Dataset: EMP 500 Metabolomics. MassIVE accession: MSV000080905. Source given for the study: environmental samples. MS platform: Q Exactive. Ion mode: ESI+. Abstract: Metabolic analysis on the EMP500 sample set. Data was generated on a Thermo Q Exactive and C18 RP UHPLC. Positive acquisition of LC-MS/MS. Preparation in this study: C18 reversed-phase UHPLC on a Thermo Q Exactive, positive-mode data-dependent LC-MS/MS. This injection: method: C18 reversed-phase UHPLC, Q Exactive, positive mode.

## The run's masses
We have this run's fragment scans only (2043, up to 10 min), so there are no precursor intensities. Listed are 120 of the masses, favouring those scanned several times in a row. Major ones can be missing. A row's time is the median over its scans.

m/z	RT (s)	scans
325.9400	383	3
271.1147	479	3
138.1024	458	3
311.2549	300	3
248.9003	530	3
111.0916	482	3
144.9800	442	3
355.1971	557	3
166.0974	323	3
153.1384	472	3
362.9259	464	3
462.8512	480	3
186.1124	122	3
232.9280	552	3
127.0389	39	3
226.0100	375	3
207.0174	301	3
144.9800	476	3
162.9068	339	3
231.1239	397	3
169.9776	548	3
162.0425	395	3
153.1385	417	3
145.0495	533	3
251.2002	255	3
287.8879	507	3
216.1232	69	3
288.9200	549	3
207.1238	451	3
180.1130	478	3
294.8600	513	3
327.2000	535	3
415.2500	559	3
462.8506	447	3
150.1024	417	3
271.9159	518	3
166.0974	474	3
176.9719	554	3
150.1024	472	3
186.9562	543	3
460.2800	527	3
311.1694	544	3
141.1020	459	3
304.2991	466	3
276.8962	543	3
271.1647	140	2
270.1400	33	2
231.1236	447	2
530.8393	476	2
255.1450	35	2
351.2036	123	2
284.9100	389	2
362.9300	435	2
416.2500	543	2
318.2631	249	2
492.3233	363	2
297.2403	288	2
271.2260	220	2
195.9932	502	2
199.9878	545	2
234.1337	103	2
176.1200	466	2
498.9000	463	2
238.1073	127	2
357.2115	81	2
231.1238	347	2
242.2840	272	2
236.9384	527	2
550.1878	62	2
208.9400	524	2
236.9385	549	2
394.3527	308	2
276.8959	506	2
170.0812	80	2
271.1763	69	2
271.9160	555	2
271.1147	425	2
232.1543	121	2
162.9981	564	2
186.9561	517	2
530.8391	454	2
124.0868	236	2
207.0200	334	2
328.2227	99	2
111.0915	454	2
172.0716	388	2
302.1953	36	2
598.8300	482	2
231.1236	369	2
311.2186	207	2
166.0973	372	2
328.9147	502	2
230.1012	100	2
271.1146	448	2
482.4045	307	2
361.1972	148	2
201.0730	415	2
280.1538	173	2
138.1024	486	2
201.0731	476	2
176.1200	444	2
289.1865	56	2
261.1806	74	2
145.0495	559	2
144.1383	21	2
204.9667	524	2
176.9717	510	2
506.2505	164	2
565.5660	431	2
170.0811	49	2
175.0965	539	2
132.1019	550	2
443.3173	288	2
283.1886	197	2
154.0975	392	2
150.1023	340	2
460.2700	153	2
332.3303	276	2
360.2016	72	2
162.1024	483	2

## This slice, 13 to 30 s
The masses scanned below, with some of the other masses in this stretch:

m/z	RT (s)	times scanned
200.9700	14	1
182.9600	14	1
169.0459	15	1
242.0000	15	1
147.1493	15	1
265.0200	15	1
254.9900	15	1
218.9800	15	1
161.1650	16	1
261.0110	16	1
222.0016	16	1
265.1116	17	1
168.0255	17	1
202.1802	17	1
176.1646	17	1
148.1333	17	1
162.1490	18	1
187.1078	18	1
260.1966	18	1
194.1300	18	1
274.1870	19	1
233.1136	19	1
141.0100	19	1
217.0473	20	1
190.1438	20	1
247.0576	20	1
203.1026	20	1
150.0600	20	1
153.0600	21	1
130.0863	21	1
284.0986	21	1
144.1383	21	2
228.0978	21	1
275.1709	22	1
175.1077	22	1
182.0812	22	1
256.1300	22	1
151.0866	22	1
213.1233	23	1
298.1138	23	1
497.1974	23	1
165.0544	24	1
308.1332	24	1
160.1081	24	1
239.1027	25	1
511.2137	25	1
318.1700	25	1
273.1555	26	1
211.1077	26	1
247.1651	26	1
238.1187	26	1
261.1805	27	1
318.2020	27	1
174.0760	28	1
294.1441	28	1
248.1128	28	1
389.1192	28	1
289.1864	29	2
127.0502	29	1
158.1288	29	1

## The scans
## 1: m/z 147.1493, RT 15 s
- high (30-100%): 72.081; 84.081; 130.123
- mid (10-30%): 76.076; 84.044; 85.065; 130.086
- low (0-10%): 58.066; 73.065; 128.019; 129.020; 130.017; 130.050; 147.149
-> Likely formula C7H18N2O ([M+H]+, ion C7H19N2O+).
Peaks:
- m/z 147.149 C7H19N2O+ precursor
- m/z 130.123 C7H16NO+ (NH3 lost)
- m/z 84.081 C5H10N+
- m/z 76.076 C3H10NO+ (C4H9N lost)
- m/z 73.065 C4H9O+ (C3H10N2 lost)
- m/z 72.081 C4H10N+ (C3H9NO lost)
- m/z 58.066 C3H8N+ (C4H11NO lost)

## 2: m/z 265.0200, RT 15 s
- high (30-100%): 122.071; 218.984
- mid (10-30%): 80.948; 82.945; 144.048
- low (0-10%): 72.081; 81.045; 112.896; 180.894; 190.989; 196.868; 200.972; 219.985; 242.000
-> Likely inorganic or metal-containing ion. This scan alone may not settle the call.

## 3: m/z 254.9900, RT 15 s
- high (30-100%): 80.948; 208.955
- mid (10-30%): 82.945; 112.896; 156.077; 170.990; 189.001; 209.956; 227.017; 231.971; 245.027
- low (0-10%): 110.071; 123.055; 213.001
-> Likely inorganic or metal-containing ion. This scan alone may not settle the call.

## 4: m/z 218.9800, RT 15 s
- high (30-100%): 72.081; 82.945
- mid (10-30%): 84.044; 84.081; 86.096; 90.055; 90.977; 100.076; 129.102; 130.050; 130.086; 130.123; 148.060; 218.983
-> Likely inorganic or metal-containing ion. This scan alone may not settle the call.

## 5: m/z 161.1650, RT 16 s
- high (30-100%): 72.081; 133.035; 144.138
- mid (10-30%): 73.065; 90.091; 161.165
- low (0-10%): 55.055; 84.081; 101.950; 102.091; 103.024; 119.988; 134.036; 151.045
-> Likely formula C8H20N2O ([M+H]+, ion C8H21N2O+).
Ranked candidates for C8H20N2O [M+H]+:
- 26% 4-(4-aminobutylamino)butan-1-ol, NCCCCNCCCCO
- 3% CC(C)(CO)NCCCCN (in silico)
- 71% something else
Peaks:
- m/z 161.165 C8H21N2O+ precursor
- m/z 144.138 C8H18NO+ (NH3 lost)
- m/z 90.091 C4H12NO+ (C4H9N lost)
- m/z 84.081 C5H10N+
- m/z 73.065 C4H9O+ (C4H12N2 lost)
- m/z 72.081 C4H10N+ (C4H11NO lost)
- m/z 55.055 C4H7+

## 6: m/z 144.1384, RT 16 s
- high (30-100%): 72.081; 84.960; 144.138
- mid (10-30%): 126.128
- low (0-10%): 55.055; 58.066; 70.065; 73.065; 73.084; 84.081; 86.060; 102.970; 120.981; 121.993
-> Ion formula C8H18NO+; adduct and structure open.
Peaks:
- m/z 144.138 C8H18NO+ precursor
- m/z 126.128 C8H16N+ (H2O lost)
- m/z 86.060 C4H8NO+ (C4H10 lost)
- m/z 84.081 C5H10N+ (C3H8O lost)
- m/z 73.065 C4H9O+ (C4H9N lost)
- m/z 72.081 C4H10N+ (C4H8O lost)
- m/z 70.065 C4H8N+ (C4H10O lost)
- m/z 58.066 C3H8N+ (C5H10O lost)
- m/z 55.055 C4H7+ (C4H11NO lost)

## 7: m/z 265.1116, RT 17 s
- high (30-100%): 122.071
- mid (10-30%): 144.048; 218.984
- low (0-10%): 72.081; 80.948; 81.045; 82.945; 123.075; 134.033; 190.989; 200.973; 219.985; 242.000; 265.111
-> Ion formula C12H17N4OS+; adduct and structure open. Class: Diazines.
Peaks:
- m/z 265.111 C12H17N4OS+ precursor
- m/z 144.048 C6H10NOS+
- m/z 122.071 C6H8N3+

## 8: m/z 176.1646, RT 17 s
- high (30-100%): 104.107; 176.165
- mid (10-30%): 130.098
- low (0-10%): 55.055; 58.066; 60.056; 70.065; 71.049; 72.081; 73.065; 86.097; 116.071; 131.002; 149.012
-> Ion formula C9H22NO2+; adduct and structure open.
Peaks:
- m/z 176.165 C9H22NO2+ precursor
- m/z 104.107 C5H14NO+ (C4H8O lost)
- m/z 86.097 C5H12N+ (C4H10O2 lost)
- m/z 73.065 C4H9O+
- m/z 72.081 C4H10N+
- m/z 71.049 C4H7O+
- m/z 70.065 C4H8N+
- m/z 58.066 C3H8N+
- m/z 55.055 C4H7+

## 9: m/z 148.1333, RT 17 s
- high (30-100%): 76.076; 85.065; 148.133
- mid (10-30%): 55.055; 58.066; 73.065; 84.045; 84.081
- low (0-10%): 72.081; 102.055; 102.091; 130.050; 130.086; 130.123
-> Likely formula C7H17NO2 ([M+H]+, ion C7H18NO2+).
Ranked candidates for C7H17NO2 [M+H]+:
- 32% 4-(3-hydroxypropylamino)butan-1-ol, OCCCCNCCCO
- 3% 3-(3-hydroxypropylamino)butan-1-ol, CC(CCO)NCCCO
- 65% something else
Peaks:
- m/z 148.133 C7H18NO2+ precursor
- m/z 130.123 C7H16NO+ (H2O lost)
- m/z 102.091 C5H12NO+ (C2H6O lost)
- m/z 85.065 C5H9O+
- m/z 84.081 C5H10N+
- m/z 76.076 C3H10NO+ (C4H8O lost)
- m/z 73.065 C4H9O+ (C3H9NO lost)
- m/z 72.081 C4H10N+ (C3H8O2 lost)
- m/z 58.066 C3H8N+ (C4H10O2 lost)
- m/z 55.055 C4H7+

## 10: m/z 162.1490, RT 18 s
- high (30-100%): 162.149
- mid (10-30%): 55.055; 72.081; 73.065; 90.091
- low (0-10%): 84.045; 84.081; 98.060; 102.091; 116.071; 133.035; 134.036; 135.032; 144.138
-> Ion formula C8H20NO2+; adduct and structure open.
Peaks:
- m/z 162.149 C8H20NO2+ precursor
- m/z 144.138 C8H18NO+ (H2O lost)
- m/z 102.091 C5H12NO+ (C3H8O lost)
- m/z 90.091 C4H12NO+ (C4H8O lost)
- m/z 84.081 C5H10N+
- m/z 73.065 C4H9O+ (C4H11NO lost)
- m/z 72.081 C4H10N+ (C4H10O2 lost)
- m/z 55.055 C4H7+

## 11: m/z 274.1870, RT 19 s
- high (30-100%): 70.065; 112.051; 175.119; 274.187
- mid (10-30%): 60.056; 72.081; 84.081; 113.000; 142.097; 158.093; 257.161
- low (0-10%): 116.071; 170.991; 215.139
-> Likely formula C11H23N5O3 ([M+H]+, ion C11H24N5O3+).
Ranked candidates for C11H23N5O3 [M+H]+:
- 6% Arg-Val, CC(C)C(NC(=O)C(N)CCCNC(=N)N)C(=O)O
- 4% Valylarginine, CC(C)C(N)C(=O)NC(CCCNC(=N)N)C(=O)O
- 90% something else
Peaks:
- m/z 274.187 C11H24N5O3+ precursor
- m/z 257.161 C11H21N4O3+ (NH3 lost)
- m/z 215.139 C10H19N2O3+ (CH5N3 lost)
- m/z 175.119 C6H15N4O2+ (C5H9NO lost)
- m/z 158.093 C6H12N3O2+
- m/z 142.097 C6H12N3O+
- m/z 116.071 C5H10NO2+
- m/z 112.051 C4H6N3O+
- m/z 84.081 C5H10N+
- m/z 72.081 C4H10N+
- m/z 70.065 C4H8N+

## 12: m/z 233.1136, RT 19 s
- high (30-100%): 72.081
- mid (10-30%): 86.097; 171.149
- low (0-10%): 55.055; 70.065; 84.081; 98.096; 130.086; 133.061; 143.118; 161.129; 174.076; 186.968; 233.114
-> Likely formula C9H16N2O5 ([M+H]+, ion C9H17N2O5+). Class: Carboxylic acids and derivatives.
Ranked candidates for C9H16N2O5 [M+H]+:
- 14% H-val-asp-oh, CC(C)C(N)C(=O)NC(CC(=O)O)C(=O)O
- 86% something else
Peaks:
- m/z 233.114 C9H17N2O5+ precursor
- m/z 161.129 C7H17N2O2+ (C2O3 lost)
- m/z 133.061 C4H9N2O3+
- m/z 98.096 C6H12N+
- m/z 86.097 C5H12N+
- m/z 84.081 C5H10N+
- m/z 72.081 C4H10N+
- m/z 70.065 C4H8N+
- m/z 55.055 C4H7+

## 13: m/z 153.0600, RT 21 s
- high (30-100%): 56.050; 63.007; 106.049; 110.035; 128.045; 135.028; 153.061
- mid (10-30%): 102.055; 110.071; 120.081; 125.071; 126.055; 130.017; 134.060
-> Tentative composition C5H6N5O+. The selected precursor is its M+1 isotope peak.

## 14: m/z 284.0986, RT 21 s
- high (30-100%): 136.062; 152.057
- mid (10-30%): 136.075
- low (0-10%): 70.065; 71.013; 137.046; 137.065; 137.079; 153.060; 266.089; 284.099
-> Ion formula C10H14N5O5+; adduct and structure open.
Peaks:
- m/z 284.099 C10H14N5O5+ precursor
- m/z 152.057 C5H6N5O+
- m/z 136.075 C8H10NO+
- m/z 136.062 C5H6N5+

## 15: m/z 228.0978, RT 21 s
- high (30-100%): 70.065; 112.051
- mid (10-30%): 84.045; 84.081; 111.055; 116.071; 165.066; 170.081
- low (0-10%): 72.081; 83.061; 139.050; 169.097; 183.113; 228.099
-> Likely formula C9H13N3O4 ([M+H]+, ion C9H14N3O4+).
Ranked candidates for C9H13N3O4 [M+H]+:
- 10% Deoxycytidine, N=c1ccn(C2CC(O)C(CO)O2)c(O)n1
- 90% something else
Peaks:
- m/z 228.099 C9H14N3O4+ precursor
- m/z 170.081 C8H12NO3+ (CH2N2O lost)
- m/z 169.097 C8H13N2O2+ (CHNO2 lost)
- m/z 165.066 C8H9N2O2+ (CH5NO2 lost)
- m/z 139.050 C6H7N2O2+ (C3H7NO2 lost)
- m/z 116.071 C5H10NO2+
- m/z 112.051 C4H6N3O+
- m/z 111.055 C5H7N2O+
- m/z 84.081 C5H10N+
- m/z 84.045 C4H6NO+
- m/z 83.061 C4H7N2+
- m/z 72.081 C4H10N+
- m/z 70.065 C4H8N+

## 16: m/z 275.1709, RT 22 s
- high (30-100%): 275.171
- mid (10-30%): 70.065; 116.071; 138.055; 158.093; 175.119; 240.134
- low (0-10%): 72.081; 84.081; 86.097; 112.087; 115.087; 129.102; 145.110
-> Likely formula C11H22N4O4 ([M+H]+, ion C11H23N4O4+).
Peaks:
- m/z 275.171 C11H23N4O4+ precursor
- m/z 240.134 C11H18N3O3+ (H2O + NH3 lost)
- m/z 175.119 C6H15N4O2+
- m/z 158.093 C6H12N3O2+
- m/z 138.055 C7H8NO2+
- m/z 129.102 C6H13N2O+
- m/z 116.071 C5H10NO2+
- m/z 115.087 C5H11N2O+
- m/z 112.087 C5H10N3+
- m/z 86.097 C5H12N+
- m/z 84.081 C5H10N+
- m/z 72.081 C4H10N+
- m/z 70.065 C4H8N+

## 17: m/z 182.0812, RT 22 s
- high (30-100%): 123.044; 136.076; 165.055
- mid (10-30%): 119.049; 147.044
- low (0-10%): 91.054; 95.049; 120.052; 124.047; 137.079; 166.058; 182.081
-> C9H11NO3, seen as [M+H]+. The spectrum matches Tyrosine, c1(O)ccc(CC(N)C(=O)O)cc1 (MSI level 2).
Peaks:
- m/z 182.081 C9H12NO3+ precursor
- m/z 165.055 C9H9O3+ (NH3 lost)
- m/z 147.044 C9H7O2+ (H2O + NH3 lost)
- m/z 136.076 C8H10NO+ (CH2O2 lost)
- m/z 123.044 C7H7O2+ (C2H5NO lost)
- m/z 119.049 C8H7O+ (CH5NO2 lost)
- m/z 95.049 C6H7O+ (C3H5NO2 lost)
- m/z 91.054 C7H7+ (C2H5NO3 lost)

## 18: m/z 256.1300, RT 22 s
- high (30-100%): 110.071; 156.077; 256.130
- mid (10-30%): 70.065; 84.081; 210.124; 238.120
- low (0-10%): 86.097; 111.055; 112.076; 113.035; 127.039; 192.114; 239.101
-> Tentative composition C11H18N3O4+.
Peaks:
- m/z 256.130 C11H18N3O4+ precursor
- m/z 238.120 C11H16N3O3+ (H2O lost)
- m/z 210.124 C10H16N3O2+ (CH2O2 lost)
- m/z 192.114 C10H14N3O+ (CH2O2 + H2O lost)
- m/z 156.077 C6H10N3O2+
- m/z 127.039 C6H7O3+
- m/z 113.035 C4H5N2O2+
- m/z 111.055 C5H7N2O+
- m/z 110.071 C5H8N3+
- m/z 86.097 C5H12N+
- m/z 84.081 C5H10N+
- m/z 70.065 C4H8N+

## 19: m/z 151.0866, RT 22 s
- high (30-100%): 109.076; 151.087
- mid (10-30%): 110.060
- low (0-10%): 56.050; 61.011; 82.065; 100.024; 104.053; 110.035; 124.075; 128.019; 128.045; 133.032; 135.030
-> Ion formula C8H11N2O+; adduct and structure open.
Peaks:
- m/z 151.087 C8H11N2O+ precursor
- m/z 110.060 C6H8NO+ (C2H3N lost)
- m/z 109.076 C6H9N2+ (C2H2O lost)
- m/z 56.050 C3H6N+ (C5H5NO lost)

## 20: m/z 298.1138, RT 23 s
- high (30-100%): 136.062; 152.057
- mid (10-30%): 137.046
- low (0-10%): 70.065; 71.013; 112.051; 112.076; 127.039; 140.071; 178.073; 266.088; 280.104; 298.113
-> Ion formula C11H16N5O5+; adduct and structure open.
Peaks:
- m/z 298.113 C11H16N5O5+ precursor
- m/z 280.104 C11H14N5O4+ (H2O lost)
- m/z 152.057 C5H6N5O+
- m/z 137.046 C5H5N4O+
- m/z 136.062 C5H6N5+
- m/z 70.065 C4H8N+

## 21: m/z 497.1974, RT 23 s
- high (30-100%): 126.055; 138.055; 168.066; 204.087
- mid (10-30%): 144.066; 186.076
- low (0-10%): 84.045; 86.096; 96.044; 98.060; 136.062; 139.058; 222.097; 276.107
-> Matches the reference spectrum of (NAG)(NAM)-None. Formula C19H32N2O13, ion [M+H]+, structure CC(=O)NC1C(OC2C(CO)OC(O)C(NC(C)=O)C2OC(C)C(=O)O)OC(CO)C(O)C1O. Compound class: Organic oxygen compounds > Organooxygen compounds.
Peaks:
- m/z 276.107 C11H18NO7+ (*C1C(CO)OC(O)C(NC(C)=O)C1OC(C)C(=O)O)
- m/z 204.087 C8H14NO5+ HexNAc oxonium
- m/z 186.076 C8H12NO4+
- m/z 168.066 C8H10NO3+
- m/z 144.066 C6H10NO3+
- m/z 138.055 C7H8NO2+
- m/z 126.055 C6H8NO2+
- m/z 98.060 C5H8NO+
- m/z 84.045 C4H6NO+

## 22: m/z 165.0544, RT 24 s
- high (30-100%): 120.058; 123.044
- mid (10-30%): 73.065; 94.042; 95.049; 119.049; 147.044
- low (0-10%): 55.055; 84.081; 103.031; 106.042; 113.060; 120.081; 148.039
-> Appears at about the same time as scan 17, and the two masses fit one molecule, C9H11NO3, as [M+H]+ there and [M+H-NH3]+ here. So this ion is probably C9H9O3+.
Peaks:
- m/z 147.044 C9H7O2+ (H2O lost)
- m/z 123.044 C7H7O2+ (C2H2O lost)
- m/z 120.058 C8H8O+•
- m/z 119.049 C8H7O+ (CH2O2 lost)
- m/z 95.049 C6H7O+ (C3H2O2 lost)
- m/z 94.042 C6H6O+•

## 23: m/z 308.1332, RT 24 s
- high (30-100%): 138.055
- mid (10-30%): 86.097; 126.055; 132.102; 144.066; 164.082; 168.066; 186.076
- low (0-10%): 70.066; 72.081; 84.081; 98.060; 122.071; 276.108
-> Likely formula C12H21NO8 ([M+H]+, ion C12H22NO8+). Class: Organooxygen compounds.
Ranked candidates for C12H21NO8 [M+H]+:
- 47% COC1OC(CO)C(O)C(OC(C)C(=O)O)C1NC(C)=O
- 53% something else
Peaks:
- m/z 276.108 C11H18NO7+ (CH4O lost)
- m/z 186.076 C8H12NO4+
- m/z 168.066 C8H10NO3+
- m/z 144.066 C6H10NO3+
- m/z 138.055 C7H8NO2+
- m/z 132.102 C6H14NO2+
- m/z 126.055 C6H8NO2+
- m/z 98.060 C5H8NO+
- m/z 86.097 C5H12N+
- m/z 84.081 C5H10N+
- m/z 72.081 C4H10N+
- m/z 70.066 C4H8N+

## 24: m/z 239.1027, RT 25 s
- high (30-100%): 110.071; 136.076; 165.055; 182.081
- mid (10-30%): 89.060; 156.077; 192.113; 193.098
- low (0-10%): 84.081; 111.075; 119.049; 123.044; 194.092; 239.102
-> Ion formula C11H15N2O4+; adduct and structure open. Class: Carboxylic acids and derivatives.
Peaks:
- m/z 239.102 C11H15N2O4+ precursor
- m/z 193.098 C10H13N2O2+ (CH2O2 lost)
- m/z 182.081 C9H12NO3+ (C2H3NO lost)
- m/z 165.055 C9H9O3+ (C2H6N2O lost)
- m/z 136.076 C8H10NO+
- m/z 123.044 C7H7O2+
- m/z 119.049 C8H7O+
- m/z 89.060 C4H9O2+
- m/z 84.081 C5H10N+

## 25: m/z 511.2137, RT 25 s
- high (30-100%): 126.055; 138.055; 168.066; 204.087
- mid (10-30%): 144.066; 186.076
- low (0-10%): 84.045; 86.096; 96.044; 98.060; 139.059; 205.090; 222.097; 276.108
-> Ion formula C20H35N2O13+; adduct and structure open. Class: Organooxygen compounds.
Peaks:
- m/z 276.108 C11H18NO7+
- m/z 204.087 C8H14NO5+
- m/z 186.076 C8H12NO4+
- m/z 168.066 C8H10NO3+
- m/z 144.066 C6H10NO3+
- m/z 138.055 C7H8NO2+
- m/z 126.055 C6H8NO2+
- m/z 86.096 C5H12N+
- m/z 84.045 C4H6NO+

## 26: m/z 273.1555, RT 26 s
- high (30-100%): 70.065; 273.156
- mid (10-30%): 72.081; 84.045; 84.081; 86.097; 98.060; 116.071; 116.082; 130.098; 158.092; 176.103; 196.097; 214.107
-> Likely formula C11H20N4O4 ([M+H]+, ion C11H21N4O4+). Class: Carboxylic acids and derivatives.
Peaks:
- m/z 273.156 C11H21N4O4+ precursor
- m/z 214.107 C10H16NO4+ (CH5N3 lost)
- m/z 196.097 C10H14NO3+ (CH7N3O lost)
- m/z 176.103 C6H14N3O3+ (C5H7NO lost)
- m/z 158.092 C6H12N3O2+
- m/z 130.098 C5H12N3O+
- m/z 116.082 C4H10N3O+
- m/z 116.071 C5H10NO2+
- m/z 98.060 C5H8NO+
- m/z 86.097 C5H12N+
- m/z 84.081 C5H10N+
- m/z 84.045 C4H6NO+
- m/z 72.081 C4H10N+
- m/z 70.065 C4H8N+

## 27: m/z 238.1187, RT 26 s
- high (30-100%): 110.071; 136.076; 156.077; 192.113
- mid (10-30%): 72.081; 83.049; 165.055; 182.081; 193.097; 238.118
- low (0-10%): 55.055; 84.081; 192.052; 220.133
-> Likely formula C11H15N3O3 ([M+H]+, ion C11H16N3O3+).
Ranked candidates for C11H15N3O3 [M+H]+:
- 9% CC=C(C)C(=O)NC(Cc1cnc[nH]1)C(=O)O
- 4% CCC=CC(=O)NC(Cc1cnc[nH]1)C(=O)O (in silico)
- 87% something else
Peaks:
- m/z 238.118 C11H16N3O3+ precursor
- m/z 193.097 C10H13N2O2+ (CH3NO lost)
- m/z 192.113 C10H14N3O+ (CH2O2 lost)
- m/z 182.081 C9H12NO3+ (C2H4N2 lost)
- m/z 165.055 C9H9O3+ (C2H7N3 lost)
- m/z 156.077 C6H10N3O2+ (C5H6O lost)
- m/z 136.076 C8H10NO+
- m/z 110.071 C5H8N3+
- m/z 84.081 C5H10N+
- m/z 83.049 C5H7O+
- m/z 72.081 C4H10N+
- m/z 55.055 C4H7+

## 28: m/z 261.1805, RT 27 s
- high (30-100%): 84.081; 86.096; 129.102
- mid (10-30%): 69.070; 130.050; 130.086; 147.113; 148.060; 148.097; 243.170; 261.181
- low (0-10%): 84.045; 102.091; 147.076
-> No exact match. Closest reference: Lysyl-Isoleucine, CCC(C)C(NC(=O)C(N)CCCCN)C(=O)O ([M+H]+ 260.1969), shifted by +0.9840 (+O -HN). So [M+H]+ of C12H24N2O4. Treat the relationship as a lead only.
Peaks:
- m/z 261.181 C12H25N2O4+ precursor
- m/z 243.170 C12H23N2O3+ (H2O lost)
- m/z 148.097 C6H14NO3+
- m/z 148.060 C5H10NO4+
- m/z 147.113 C6H15N2O2+
- m/z 147.076 C5H11N2O3+
- m/z 130.086 C6H12NO2+
- m/z 130.050 C5H8NO3+
- m/z 129.102 C6H13N2O+
- m/z 102.091 C5H12NO+
- m/z 86.096 C5H12N+
- m/z 84.081 C5H10N+
- m/z 84.045 C4H6NO+
- m/z 69.070 C5H9+

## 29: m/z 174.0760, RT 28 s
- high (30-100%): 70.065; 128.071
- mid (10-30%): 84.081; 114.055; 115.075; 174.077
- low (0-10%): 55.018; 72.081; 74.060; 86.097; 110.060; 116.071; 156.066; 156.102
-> Likely formula C7H11NO4 ([M+H]+, ion C7H12NO4+). Class: Carboxylic acids and derivatives.
Ranked candidates for C7H11NO4 [M+H]+:
- 13% 2,6-Piperidinedicarboxylic acid, O=C(O)C1CCCC(C(=O)O)N1
- 87% something else
Peaks:
- m/z 174.077 C7H12NO4+ precursor
- m/z 156.066 C7H10NO3+ (H2O lost)
- m/z 128.071 C6H10NO2+ (CH2O2 lost)
- m/z 116.071 C5H10NO2+ (C2H2O2 lost)
- m/z 115.075 C6H11O2+ (CHNO2 lost)
- m/z 114.055 C5H8NO2+ (C2H4O2 lost)
- m/z 110.060 C6H8NO+ (CH2O2 + H2O lost)
- m/z 86.097 C5H12N+ (C2O4 lost)
- m/z 84.081 C5H10N+ (C2H2O4 lost)
- m/z 74.060 C3H8NO+
- m/z 72.081 C4H10N+
- m/z 70.065 C4H8N+
- m/z 55.018 C3H3O+

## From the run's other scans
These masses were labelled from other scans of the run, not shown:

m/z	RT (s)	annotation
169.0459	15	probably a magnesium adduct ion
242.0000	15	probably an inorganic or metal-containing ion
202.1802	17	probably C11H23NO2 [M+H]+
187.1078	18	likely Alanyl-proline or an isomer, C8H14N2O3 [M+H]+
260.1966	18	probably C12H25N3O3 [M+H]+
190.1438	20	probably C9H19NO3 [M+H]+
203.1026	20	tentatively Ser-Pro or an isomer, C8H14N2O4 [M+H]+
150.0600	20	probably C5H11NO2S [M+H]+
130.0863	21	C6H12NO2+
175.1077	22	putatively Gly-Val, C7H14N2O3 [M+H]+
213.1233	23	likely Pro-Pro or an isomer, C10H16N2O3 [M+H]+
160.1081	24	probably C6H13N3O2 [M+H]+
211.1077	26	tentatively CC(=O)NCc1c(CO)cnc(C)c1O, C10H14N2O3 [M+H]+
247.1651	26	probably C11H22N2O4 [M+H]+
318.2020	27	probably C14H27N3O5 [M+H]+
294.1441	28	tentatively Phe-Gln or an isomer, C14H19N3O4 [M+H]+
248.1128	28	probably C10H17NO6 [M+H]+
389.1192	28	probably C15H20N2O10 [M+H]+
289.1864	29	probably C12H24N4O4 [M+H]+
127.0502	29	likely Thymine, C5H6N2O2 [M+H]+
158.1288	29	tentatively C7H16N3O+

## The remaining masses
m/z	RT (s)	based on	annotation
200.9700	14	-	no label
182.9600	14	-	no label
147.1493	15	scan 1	probably C7H18N2O [M+H]+
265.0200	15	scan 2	probably an inorganic or metal-containing ion
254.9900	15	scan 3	probably an inorganic or metal-containing ion
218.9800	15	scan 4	probably an inorganic or metal-containing ion
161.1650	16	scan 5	probably C8H20N2O [M+H]+
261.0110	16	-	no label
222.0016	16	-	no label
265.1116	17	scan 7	C12H17N4OS+
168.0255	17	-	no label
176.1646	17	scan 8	C9H22NO2+
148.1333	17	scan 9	probably C7H17NO2 [M+H]+
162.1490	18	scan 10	C8H20NO2+
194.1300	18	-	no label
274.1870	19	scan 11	probably C11H23N5O3 [M+H]+
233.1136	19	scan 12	probably C9H16N2O5 [M+H]+
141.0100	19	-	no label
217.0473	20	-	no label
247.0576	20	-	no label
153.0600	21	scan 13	perhaps an isotope peak of C5H6N5O+
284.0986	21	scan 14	C10H14N5O5+
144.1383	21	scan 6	C8H18NO+
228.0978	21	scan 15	probably C9H13N3O4 [M+H]+
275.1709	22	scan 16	probably C11H22N4O4 [M+H]+
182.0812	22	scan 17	putatively Tyrosine, C9H11NO3 [M+H]+
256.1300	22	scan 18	tentatively C11H18N3O4+
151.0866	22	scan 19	C8H11N2O+
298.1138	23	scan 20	C11H16N5O5+
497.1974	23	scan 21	putatively (NAG)(NAM)-None, C19H32N2O13 [M+H]+
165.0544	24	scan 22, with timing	probably [M+H-NH3]+ of the molecule that gives 182.0812 (putatively Tyrosine)
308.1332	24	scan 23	probably C12H21NO8 [M+H]+
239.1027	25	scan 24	C11H15N2O4+
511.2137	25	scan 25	C20H35N2O13+
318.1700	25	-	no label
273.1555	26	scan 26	probably C11H20N4O4 [M+H]+
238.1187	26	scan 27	probably C11H15N3O3 [M+H]+
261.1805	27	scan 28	probably C12H24N2O4 [M+H]+
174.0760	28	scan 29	probably C7H11NO4 [M+H]+

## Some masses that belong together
- At 22 s, 2 masses probably come from one molecule, putatively Tyrosine (C9H11NO3): 182.0812 [M+H]+ and 165.0544 [M+H-NH3]+.